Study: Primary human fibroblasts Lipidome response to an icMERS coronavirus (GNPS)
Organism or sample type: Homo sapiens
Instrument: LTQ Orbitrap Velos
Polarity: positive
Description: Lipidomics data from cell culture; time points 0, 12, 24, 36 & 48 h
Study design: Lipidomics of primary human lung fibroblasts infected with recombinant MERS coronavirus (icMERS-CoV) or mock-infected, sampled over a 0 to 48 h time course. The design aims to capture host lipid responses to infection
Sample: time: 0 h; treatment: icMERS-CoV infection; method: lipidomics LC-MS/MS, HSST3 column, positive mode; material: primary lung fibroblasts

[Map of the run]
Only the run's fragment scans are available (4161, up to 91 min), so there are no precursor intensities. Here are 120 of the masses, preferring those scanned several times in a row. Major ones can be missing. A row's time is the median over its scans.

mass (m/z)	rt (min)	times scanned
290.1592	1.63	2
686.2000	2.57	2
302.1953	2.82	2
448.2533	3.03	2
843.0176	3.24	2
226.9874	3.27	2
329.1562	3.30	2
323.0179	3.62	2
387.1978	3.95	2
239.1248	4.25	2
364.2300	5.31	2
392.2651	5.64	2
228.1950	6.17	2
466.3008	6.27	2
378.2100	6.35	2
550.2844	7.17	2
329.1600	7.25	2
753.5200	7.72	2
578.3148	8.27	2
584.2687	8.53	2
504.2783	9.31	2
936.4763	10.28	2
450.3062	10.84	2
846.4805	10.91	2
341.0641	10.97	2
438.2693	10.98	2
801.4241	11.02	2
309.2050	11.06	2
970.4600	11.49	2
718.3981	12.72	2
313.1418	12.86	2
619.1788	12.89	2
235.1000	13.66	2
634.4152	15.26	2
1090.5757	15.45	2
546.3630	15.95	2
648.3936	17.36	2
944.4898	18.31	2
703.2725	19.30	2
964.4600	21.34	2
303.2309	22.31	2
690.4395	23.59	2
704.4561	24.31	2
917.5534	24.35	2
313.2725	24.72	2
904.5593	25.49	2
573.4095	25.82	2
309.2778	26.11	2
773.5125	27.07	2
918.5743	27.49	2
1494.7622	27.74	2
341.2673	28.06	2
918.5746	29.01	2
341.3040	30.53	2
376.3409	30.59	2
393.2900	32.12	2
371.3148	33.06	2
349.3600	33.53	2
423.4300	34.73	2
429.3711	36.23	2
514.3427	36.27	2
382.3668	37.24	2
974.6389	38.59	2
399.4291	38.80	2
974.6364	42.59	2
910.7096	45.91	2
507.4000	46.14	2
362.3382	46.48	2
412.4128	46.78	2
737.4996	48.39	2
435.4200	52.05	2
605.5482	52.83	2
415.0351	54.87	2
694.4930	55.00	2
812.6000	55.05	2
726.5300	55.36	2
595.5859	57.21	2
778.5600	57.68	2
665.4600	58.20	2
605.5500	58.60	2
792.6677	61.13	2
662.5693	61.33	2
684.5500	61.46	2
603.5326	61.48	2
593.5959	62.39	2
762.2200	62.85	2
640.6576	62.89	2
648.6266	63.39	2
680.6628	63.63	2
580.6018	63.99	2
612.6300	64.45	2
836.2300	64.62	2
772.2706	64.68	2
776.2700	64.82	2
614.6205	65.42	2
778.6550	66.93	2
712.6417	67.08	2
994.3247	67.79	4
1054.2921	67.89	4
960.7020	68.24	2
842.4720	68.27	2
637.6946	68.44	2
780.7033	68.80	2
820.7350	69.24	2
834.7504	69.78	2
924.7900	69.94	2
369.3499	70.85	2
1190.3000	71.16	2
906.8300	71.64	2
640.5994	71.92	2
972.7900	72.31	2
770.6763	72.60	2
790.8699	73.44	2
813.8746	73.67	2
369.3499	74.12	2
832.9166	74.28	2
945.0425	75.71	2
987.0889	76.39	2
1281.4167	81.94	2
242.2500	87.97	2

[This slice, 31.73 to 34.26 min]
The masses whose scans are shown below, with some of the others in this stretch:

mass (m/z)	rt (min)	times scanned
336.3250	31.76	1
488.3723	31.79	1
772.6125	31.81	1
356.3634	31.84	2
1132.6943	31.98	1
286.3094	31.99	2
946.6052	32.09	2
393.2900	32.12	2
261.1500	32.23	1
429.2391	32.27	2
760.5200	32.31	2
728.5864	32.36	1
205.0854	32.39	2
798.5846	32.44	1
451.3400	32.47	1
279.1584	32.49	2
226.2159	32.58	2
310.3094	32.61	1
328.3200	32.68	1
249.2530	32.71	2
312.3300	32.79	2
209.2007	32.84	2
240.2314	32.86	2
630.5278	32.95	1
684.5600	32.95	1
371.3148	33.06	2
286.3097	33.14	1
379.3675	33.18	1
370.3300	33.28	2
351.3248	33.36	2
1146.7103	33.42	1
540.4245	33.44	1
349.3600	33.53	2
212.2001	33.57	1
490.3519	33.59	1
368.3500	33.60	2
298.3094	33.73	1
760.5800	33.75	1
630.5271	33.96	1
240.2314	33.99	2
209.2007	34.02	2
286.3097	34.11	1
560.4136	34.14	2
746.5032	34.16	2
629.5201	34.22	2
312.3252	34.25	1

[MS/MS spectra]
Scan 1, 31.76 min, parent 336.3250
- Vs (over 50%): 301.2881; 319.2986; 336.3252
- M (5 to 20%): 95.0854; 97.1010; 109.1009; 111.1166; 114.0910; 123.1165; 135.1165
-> Composition C22H42NO+; not identified further.
Assigned peaks:
  95.0854 C7H11+
  97.1010 C7H13+
  109.1009 C8H13+
  111.1166 C8H15+
  114.0910 C6H12NO+
  123.1165 C9H15+
  135.1165 C10H15+
  301.2881 C22H37+ loss of H2O + NH3
  319.2986 C22H39O+ loss of NH3
  336.3252 C22H42NO+ (precursor)

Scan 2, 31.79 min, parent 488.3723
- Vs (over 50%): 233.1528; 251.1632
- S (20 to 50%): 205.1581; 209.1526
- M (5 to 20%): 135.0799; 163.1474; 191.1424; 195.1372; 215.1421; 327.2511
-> C30H50NO4+; most likely C30H46O4 as [M+NH4]+. No structure assigned.
Assigned peaks:
  135.0799 C9H11O+
  163.1474 C12H19+
  191.1424 C13H19O+
  195.1372 C12H19O2+
  205.1581 C14H21O+
  209.1526 C13H21O2+
  215.1421 C15H19O+
  233.1528 C15H21O2+
  251.1632 C15H23O3+
  327.2511 C19H35O4+ loss of C11H15N

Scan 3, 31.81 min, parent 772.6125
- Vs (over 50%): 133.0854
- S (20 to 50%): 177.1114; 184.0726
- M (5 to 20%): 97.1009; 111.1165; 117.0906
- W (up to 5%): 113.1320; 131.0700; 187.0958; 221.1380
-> C40H86NO12+; most likely C40H82O12 as [M+NH4]+. No structure assigned. Class: Organooxygen compounds.
Assigned peaks:
  97.1009 C7H13+
  111.1165 C8H15+
  117.0906 C6H13O2+
  133.0854 C6H13O3+
  177.1114 C8H17O4+
  187.0958 C9H15O4+
Possible structures for C40H82O12 [M+NH4]+ (probability):
  CCCCCCCCCCCCCCCCCCOCCOCCOCCOCCOCCOCCOCCOCCOCCOCCOCCO, p=0.59
  not listed, p=0.41

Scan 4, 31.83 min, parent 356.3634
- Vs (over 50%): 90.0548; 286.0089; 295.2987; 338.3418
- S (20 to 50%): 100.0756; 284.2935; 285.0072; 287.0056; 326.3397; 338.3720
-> By mass alone: 100.0756 C5H10NO+, 90.0548 C3H8NO2+. Formula: undetermined. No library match.

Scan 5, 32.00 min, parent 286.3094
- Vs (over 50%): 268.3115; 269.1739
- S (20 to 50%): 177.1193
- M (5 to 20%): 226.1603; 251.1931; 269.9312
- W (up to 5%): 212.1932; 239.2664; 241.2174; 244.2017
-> Best ion formula, uncertain: C18H40NO+. Some main peaks are unassigned, so the spectrum may be mixed.

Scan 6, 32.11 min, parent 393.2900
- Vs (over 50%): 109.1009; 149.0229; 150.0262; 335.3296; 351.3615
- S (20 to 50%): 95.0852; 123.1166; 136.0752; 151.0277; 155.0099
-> By mass alone: 123.1166 C9H15+, 109.1009 C8H13+, 95.0852 C7H11+. Formula: undetermined. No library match.

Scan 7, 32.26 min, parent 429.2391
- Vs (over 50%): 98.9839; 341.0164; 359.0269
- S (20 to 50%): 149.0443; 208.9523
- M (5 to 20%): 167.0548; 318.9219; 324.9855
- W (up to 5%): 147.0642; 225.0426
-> Reads as siloxane background ion.

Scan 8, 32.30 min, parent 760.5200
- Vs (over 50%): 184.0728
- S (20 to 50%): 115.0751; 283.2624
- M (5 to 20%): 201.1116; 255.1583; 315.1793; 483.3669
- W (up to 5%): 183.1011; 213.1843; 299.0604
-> Level 3: PC O-36:8 | C44H74NO7P | [M+H]+.
Assigned peaks:
  115.0751 C6H11O2+
  184.0728 C5H15NO4P+
  201.1116 C10H17O4+
  255.1583 C14H23O4+
  283.2624 C18H35O2+

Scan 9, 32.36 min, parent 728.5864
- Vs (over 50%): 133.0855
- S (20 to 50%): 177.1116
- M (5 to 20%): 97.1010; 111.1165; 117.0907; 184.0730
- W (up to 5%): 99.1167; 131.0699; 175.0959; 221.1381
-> C38H82NO11+; most likely C38H78O11 as [M+NH4]+. No structure assigned. Class: Organooxygen compounds.
Assigned peaks:
  97.1010 C7H13+
  111.1165 C8H15+
  117.0907 C6H13O2+
  131.0699 C6H11O3+
Possible structures for C38H78O11 [M+NH4]+ (probability):
  CCCCCCCCCCCCCCCCCCOCCOCCOCCOCCOCCOCCOCCOCCOCCOCCO, p=0.61
  not listed, p=0.39

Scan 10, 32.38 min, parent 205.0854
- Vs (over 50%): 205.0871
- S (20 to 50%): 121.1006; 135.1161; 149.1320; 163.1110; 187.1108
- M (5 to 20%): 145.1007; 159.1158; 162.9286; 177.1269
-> Composition C12H13O3+; not identified further. This scan alone may not settle the call.

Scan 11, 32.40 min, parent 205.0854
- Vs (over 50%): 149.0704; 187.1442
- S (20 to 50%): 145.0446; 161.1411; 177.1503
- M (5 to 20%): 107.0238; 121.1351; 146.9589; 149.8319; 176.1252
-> Composition C12H13O3+; not identified further. This scan alone may not settle the call. Some main peaks are unassigned, so the spectrum may be mixed.

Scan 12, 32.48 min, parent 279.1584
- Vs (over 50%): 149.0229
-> Tentative: Dibutyl phthalate (C16H22O4, [M+H]+), C(C)CCOC(=O)c1ccccc1C(=O)OCCCC, or a close isomer.
Assigned peaks:
  149.0229 C8H5O3+ loss of C8H18O

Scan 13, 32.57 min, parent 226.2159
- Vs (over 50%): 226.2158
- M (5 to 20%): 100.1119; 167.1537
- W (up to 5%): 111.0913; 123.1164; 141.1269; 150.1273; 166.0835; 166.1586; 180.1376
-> Best ion formula, uncertain: C14H28NO+. This scan alone may not settle the call.
Assigned peaks:
  100.1119 C6H14N+ loss of C8H14O
  123.1164 C9H15+ loss of C5H13NO
  141.1269 C9H17O+ loss of C5H11N
  166.1586 C11H20N+ loss of C3H8O
  226.2158 C14H28NO+ (precursor)

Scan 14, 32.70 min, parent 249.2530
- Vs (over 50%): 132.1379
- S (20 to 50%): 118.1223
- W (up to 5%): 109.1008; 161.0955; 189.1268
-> By mass alone: 132.1379 C7H18NO+, 118.1223 C6H16NO+. Formula: undetermined. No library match.

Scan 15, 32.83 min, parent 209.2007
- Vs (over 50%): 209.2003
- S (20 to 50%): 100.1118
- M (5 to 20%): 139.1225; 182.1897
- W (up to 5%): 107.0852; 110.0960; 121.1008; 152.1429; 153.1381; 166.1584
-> C13H25N2+; most likely C13H24N2 as [M+H]+. No structure assigned.
Assigned peaks:
  100.1118 C6H14N+ loss of C7H11N
  139.1225 C8H15N2+ loss of C5H10
  153.1381 C9H17N2+ loss of C4H8
  166.1584 C11H20N+ loss of C2H5N
  182.1897 C12H24N+ loss of HCN
  209.2003 C13H25N2+ (precursor)

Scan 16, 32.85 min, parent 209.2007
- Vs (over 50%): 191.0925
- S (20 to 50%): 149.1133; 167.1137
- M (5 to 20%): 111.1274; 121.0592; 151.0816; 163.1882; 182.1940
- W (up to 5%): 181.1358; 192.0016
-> Composition C13H25N2+; not identified further. This scan alone may not settle the call. Some main peaks are unassigned, so the spectrum may be mixed.

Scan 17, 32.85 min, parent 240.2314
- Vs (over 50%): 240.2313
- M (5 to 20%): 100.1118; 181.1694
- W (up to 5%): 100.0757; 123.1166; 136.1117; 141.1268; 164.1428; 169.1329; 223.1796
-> Best ion formula, uncertain: C15H30NO+.

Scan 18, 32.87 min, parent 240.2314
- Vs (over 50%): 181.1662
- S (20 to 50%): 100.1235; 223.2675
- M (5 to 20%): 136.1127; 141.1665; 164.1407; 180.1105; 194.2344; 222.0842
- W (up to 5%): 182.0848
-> Best ion formula, uncertain: C15H30NO+. Some main peaks are unassigned, so the spectrum may be mixed.

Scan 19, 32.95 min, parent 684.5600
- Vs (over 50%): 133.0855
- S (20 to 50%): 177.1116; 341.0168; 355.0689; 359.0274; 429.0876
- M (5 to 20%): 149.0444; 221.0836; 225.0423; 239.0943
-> Reads as siloxane background ion.

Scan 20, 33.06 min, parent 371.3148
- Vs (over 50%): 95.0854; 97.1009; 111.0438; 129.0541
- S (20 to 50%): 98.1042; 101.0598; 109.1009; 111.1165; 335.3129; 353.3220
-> C22H43O4+; most likely C22H42O4 as [M+H]+. No structure assigned.
Assigned peaks:
  95.0854 C7H11+
  97.1009 C7H13+
  101.0598 C5H9O2+
  109.1009 C8H13+
  111.0438 C6H7O2+
  111.1165 C8H15+
  129.0541 C6H9O3+
Possible structures for C22H42O4 [M+H]+ (probability):
  Di(2-ethylhexyl) adipate, CCCCC(CC)COC(=O)CCCCC(=O)OCC(CC)CCCC, p=0.15
  6-hexadecoxy-6-oxohexanoic acid, CCCCCCCCCCCCCCCCOC(=O)CCCCC(=O)O, p=0.10
  6-(2-hexyldecoxy)-6-oxohexanoic acid, CCCCCCCCC(CCCCCC)COC(=O)CCCCC(=O)O, p=0.04
  Dioctyl adipate, CCCCCCCCOC(=O)CCCCC(=O)OCCCCCCCC, p=0.03
  not listed, p=0.68

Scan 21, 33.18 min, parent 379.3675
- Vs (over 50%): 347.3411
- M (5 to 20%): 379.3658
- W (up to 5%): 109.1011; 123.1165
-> Best ion formula, uncertain: C24H47N2O+.
Assigned peaks:
  347.3411 C23H43N2+ loss of CH4O
  379.3658 C24H47N2O+ (precursor)

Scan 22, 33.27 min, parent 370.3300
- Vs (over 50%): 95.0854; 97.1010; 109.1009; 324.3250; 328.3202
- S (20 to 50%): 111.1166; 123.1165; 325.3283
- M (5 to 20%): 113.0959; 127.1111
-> C22H44NO3+; most likely C22H43NO3 as [M+H]+. No structure assigned.
Assigned peaks:
  95.0854 C7H11+
  97.1010 C7H13+
  109.1009 C8H13+
  111.1166 C8H15+
  113.0959 C7H13O+
  123.1165 C9H15+
  127.1111 C8H15O+
  324.3250 C21H42NO+ loss of CH2O2
  328.3202 C20H42NO2+ loss of C2H2O

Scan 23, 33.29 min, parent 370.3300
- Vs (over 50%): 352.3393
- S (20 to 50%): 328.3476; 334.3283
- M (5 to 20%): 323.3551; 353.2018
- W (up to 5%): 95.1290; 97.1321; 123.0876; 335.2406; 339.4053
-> Composition C22H44NO3+; not identified further. This scan alone may not settle the call. Some main peaks are unassigned, so the spectrum may be mixed.

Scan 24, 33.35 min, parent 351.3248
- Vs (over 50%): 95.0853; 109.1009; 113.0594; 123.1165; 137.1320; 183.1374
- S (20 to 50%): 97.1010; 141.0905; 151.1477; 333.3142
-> Composition C23H43O2+; not identified further.
Assigned peaks:
  95.0853 C7H11+
  97.1010 C7H13+
  109.1009 C8H13+
  113.0594 C6H9O2+
  123.1165 C9H15+
  137.1320 C10H17+
  141.0905 C8H13O2+
  151.1477 C11H19+
  183.1374 C11H19O2+ loss of C12H24
  333.3142 C23H41O+ loss of H2O

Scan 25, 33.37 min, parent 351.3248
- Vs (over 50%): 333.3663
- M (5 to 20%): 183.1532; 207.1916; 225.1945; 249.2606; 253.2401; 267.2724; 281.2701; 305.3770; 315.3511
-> Composition C23H43O2+; not identified further. This scan alone may not settle the call. Some main peaks are unassigned, so the spectrum may be mixed.

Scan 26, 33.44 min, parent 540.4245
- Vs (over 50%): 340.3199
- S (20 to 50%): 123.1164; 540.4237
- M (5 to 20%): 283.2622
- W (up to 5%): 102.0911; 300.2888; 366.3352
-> C31H58NO6+; most likely C31H57NO6 as [M+H]+. No structure assigned.
Assigned peaks:
  123.1164 C9H15+
  283.2622 C18H35O2+
  300.2888 C18H38NO2+
  340.3199 C21H42NO2+
  366.3352 C23H44NO2+ loss of C8H14O4
  540.4237 C31H58NO6+ (precursor)
Possible structures for C31H57NO6 [M+H]+ (probability):
  CCCCCCCCCCCCCCCC(=O)OCCN1C(C)(C)CC(OC(=O)CCC(=O)O)CC1(C)C (in silico), p=0.22
  not listed, p=0.78

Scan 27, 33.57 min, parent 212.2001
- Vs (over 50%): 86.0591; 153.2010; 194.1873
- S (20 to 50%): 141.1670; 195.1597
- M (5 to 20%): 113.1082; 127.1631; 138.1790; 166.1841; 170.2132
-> Best ion formula, uncertain: C13H26NO+.

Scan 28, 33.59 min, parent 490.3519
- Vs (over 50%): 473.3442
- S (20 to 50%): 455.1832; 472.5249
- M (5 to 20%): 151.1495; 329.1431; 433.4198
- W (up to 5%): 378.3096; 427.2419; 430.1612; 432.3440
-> Best ion formula, uncertain: C29H48NO5+. This scan alone may not settle the call. Some main peaks are unassigned, so the spectrum may be mixed.

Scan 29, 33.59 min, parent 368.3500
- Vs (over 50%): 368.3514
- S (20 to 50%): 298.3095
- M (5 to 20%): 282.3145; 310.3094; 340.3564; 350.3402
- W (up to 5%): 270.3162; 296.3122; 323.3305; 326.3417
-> Composition C23H46NO2+; not identified further.
Assigned peaks:
  282.3145 C19H40N+ loss of C4H6O2
  298.3095 C19H40NO+ loss of C4H6O
  310.3094 C20H40NO+ loss of C3H6O
  323.3305 C22H43O+ loss of CH3NO
  340.3564 C22H46NO+ loss of CO
  350.3402 C23H44NO+ loss of H2O
  368.3514 C23H46NO2+ (precursor)

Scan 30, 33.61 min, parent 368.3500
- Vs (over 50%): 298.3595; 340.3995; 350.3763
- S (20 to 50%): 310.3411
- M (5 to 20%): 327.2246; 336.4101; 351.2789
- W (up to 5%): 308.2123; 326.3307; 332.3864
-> Composition C23H46NO2+; not identified further. This scan alone may not settle the call. Some main peaks are unassigned, so the spectrum may be mixed.

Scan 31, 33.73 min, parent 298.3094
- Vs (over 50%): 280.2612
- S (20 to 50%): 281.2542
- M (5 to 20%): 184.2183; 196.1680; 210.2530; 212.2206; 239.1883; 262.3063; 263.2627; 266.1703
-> Best ion formula, uncertain: C19H40NO+.

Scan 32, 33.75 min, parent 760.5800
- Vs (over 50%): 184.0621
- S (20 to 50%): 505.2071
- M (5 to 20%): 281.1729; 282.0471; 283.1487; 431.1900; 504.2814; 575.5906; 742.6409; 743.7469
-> Best ion formula, uncertain: C42H83NO8P+. This scan alone may not settle the call.

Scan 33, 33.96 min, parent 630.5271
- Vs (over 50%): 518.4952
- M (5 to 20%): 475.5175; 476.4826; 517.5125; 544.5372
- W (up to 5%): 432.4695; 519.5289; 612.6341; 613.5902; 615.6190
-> Reads as inorganic or metal-containing ion. This scan alone may not settle the call.

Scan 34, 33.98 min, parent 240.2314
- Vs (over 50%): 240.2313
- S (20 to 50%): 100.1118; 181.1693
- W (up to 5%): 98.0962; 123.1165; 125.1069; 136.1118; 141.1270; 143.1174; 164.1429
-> Best ion formula, uncertain: C15H30NO+.
Assigned peaks:
  98.0962 C6H12N+ loss of C9H18O
  100.1118 C6H14N+ loss of C9H16O
  123.1165 C9H15+ loss of C6H15NO
  141.1270 C9H17O+ loss of C6H13N
  240.2313 C15H30NO+ (precursor)

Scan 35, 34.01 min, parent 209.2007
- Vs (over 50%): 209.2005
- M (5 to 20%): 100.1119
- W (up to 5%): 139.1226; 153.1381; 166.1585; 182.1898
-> C13H25N2+; most likely C13H24N2 as [M+H]+. No structure assigned.
Assigned peaks:
  100.1119 C6H14N+ loss of C7H11N
  139.1226 C8H15N2+ loss of C5H10
  153.1381 C9H17N2+ loss of C4H8
  166.1585 C11H20N+ loss of C2H5N
  182.1898 C12H24N+ loss of HCN
  209.2005 C13H25N2+ (precursor)

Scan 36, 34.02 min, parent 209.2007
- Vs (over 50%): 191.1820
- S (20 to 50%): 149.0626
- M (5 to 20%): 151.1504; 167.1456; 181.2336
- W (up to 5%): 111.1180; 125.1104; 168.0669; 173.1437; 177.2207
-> Composition C13H25N2+; not identified further. This scan alone may not settle the call. Some main peaks are unassigned, so the spectrum may be mixed.

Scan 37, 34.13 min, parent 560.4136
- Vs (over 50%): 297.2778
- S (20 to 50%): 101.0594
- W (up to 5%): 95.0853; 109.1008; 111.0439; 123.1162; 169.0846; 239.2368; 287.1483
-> Candidate ion formulas, none certain: C30H58NO8+, score 0.77. If C30H58NO8+: peaks explained: 297.2778 C19H37O2+, 287.1483 C14H23O6+, 101.0594 C5H9O2+, 95.0853 C7H11+. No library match.

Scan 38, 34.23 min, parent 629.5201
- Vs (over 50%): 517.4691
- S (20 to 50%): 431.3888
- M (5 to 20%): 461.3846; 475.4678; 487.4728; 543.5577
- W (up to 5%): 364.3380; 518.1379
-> Reads as inorganic or metal-containing ion. This scan alone may not settle the call.

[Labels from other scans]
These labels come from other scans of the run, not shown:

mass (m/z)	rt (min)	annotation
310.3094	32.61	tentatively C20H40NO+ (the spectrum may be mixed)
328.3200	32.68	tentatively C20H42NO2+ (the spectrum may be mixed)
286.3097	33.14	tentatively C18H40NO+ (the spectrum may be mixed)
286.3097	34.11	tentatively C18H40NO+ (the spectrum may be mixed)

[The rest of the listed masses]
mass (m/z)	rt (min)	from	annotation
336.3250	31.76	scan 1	C22H42NO+
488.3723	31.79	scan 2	probably C30H46O4 [M+NH4]+
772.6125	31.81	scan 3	probably C40H82O12 [M+NH4]+
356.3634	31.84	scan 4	unknown
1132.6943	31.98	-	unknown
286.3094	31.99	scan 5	tentatively C18H40NO+ (the spectrum may be mixed)
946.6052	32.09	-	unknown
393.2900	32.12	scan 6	unknown
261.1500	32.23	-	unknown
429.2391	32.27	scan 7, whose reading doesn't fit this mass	unknown
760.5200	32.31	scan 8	PC O-36:8, C44H74NO7P [M+H]+
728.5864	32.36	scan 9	probably C38H78O11 [M+NH4]+
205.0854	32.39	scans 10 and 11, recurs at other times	probably C12H13O3+ (perhaps background, or a peak's tail)
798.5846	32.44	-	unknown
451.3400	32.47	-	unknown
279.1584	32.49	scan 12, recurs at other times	tentatively Dibutyl phthalate or an isomer, C16H22O4 [M+H]+, usually a lab contaminant (perhaps background, or a peak's tail)
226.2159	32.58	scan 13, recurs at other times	tentatively C14H28NO+ (perhaps background, or a peak's tail)
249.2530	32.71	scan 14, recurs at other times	unknown (perhaps background, or a peak's tail)
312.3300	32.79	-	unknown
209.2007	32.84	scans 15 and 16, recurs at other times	probably C13H24N2 [M+H]+ (perhaps background, or a peak's tail)
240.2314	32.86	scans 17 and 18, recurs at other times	tentatively C15H30NO+ (perhaps background, or a peak's tail)
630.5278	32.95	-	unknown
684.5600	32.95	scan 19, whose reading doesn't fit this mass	unknown
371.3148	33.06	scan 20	probably C22H42O4 [M+H]+
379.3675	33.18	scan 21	tentatively C24H47N2O+
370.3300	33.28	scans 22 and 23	probably C22H43NO3 [M+H]+
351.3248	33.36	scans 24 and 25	C23H43O2+
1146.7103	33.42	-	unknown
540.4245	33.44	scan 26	probably C31H57NO6 [M+H]+
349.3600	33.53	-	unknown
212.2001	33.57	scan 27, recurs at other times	tentatively C13H26NO+ (perhaps background, or a peak's tail)
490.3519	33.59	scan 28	tentatively C29H48NO5+ (the spectrum may be mixed)
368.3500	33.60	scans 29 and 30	C23H46NO2+
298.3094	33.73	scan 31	tentatively C19H40NO+
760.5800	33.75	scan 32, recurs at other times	tentatively C42H83NO8P+ (perhaps background, or a peak's tail)
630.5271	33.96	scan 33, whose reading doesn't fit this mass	unknown
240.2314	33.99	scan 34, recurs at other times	tentatively C15H30NO+ (perhaps background, or a peak's tail)
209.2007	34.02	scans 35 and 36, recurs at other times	probably C13H24N2 [M+H]+ (perhaps background, or a peak's tail)
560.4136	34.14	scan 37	unknown
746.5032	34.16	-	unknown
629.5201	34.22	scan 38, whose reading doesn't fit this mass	unknown
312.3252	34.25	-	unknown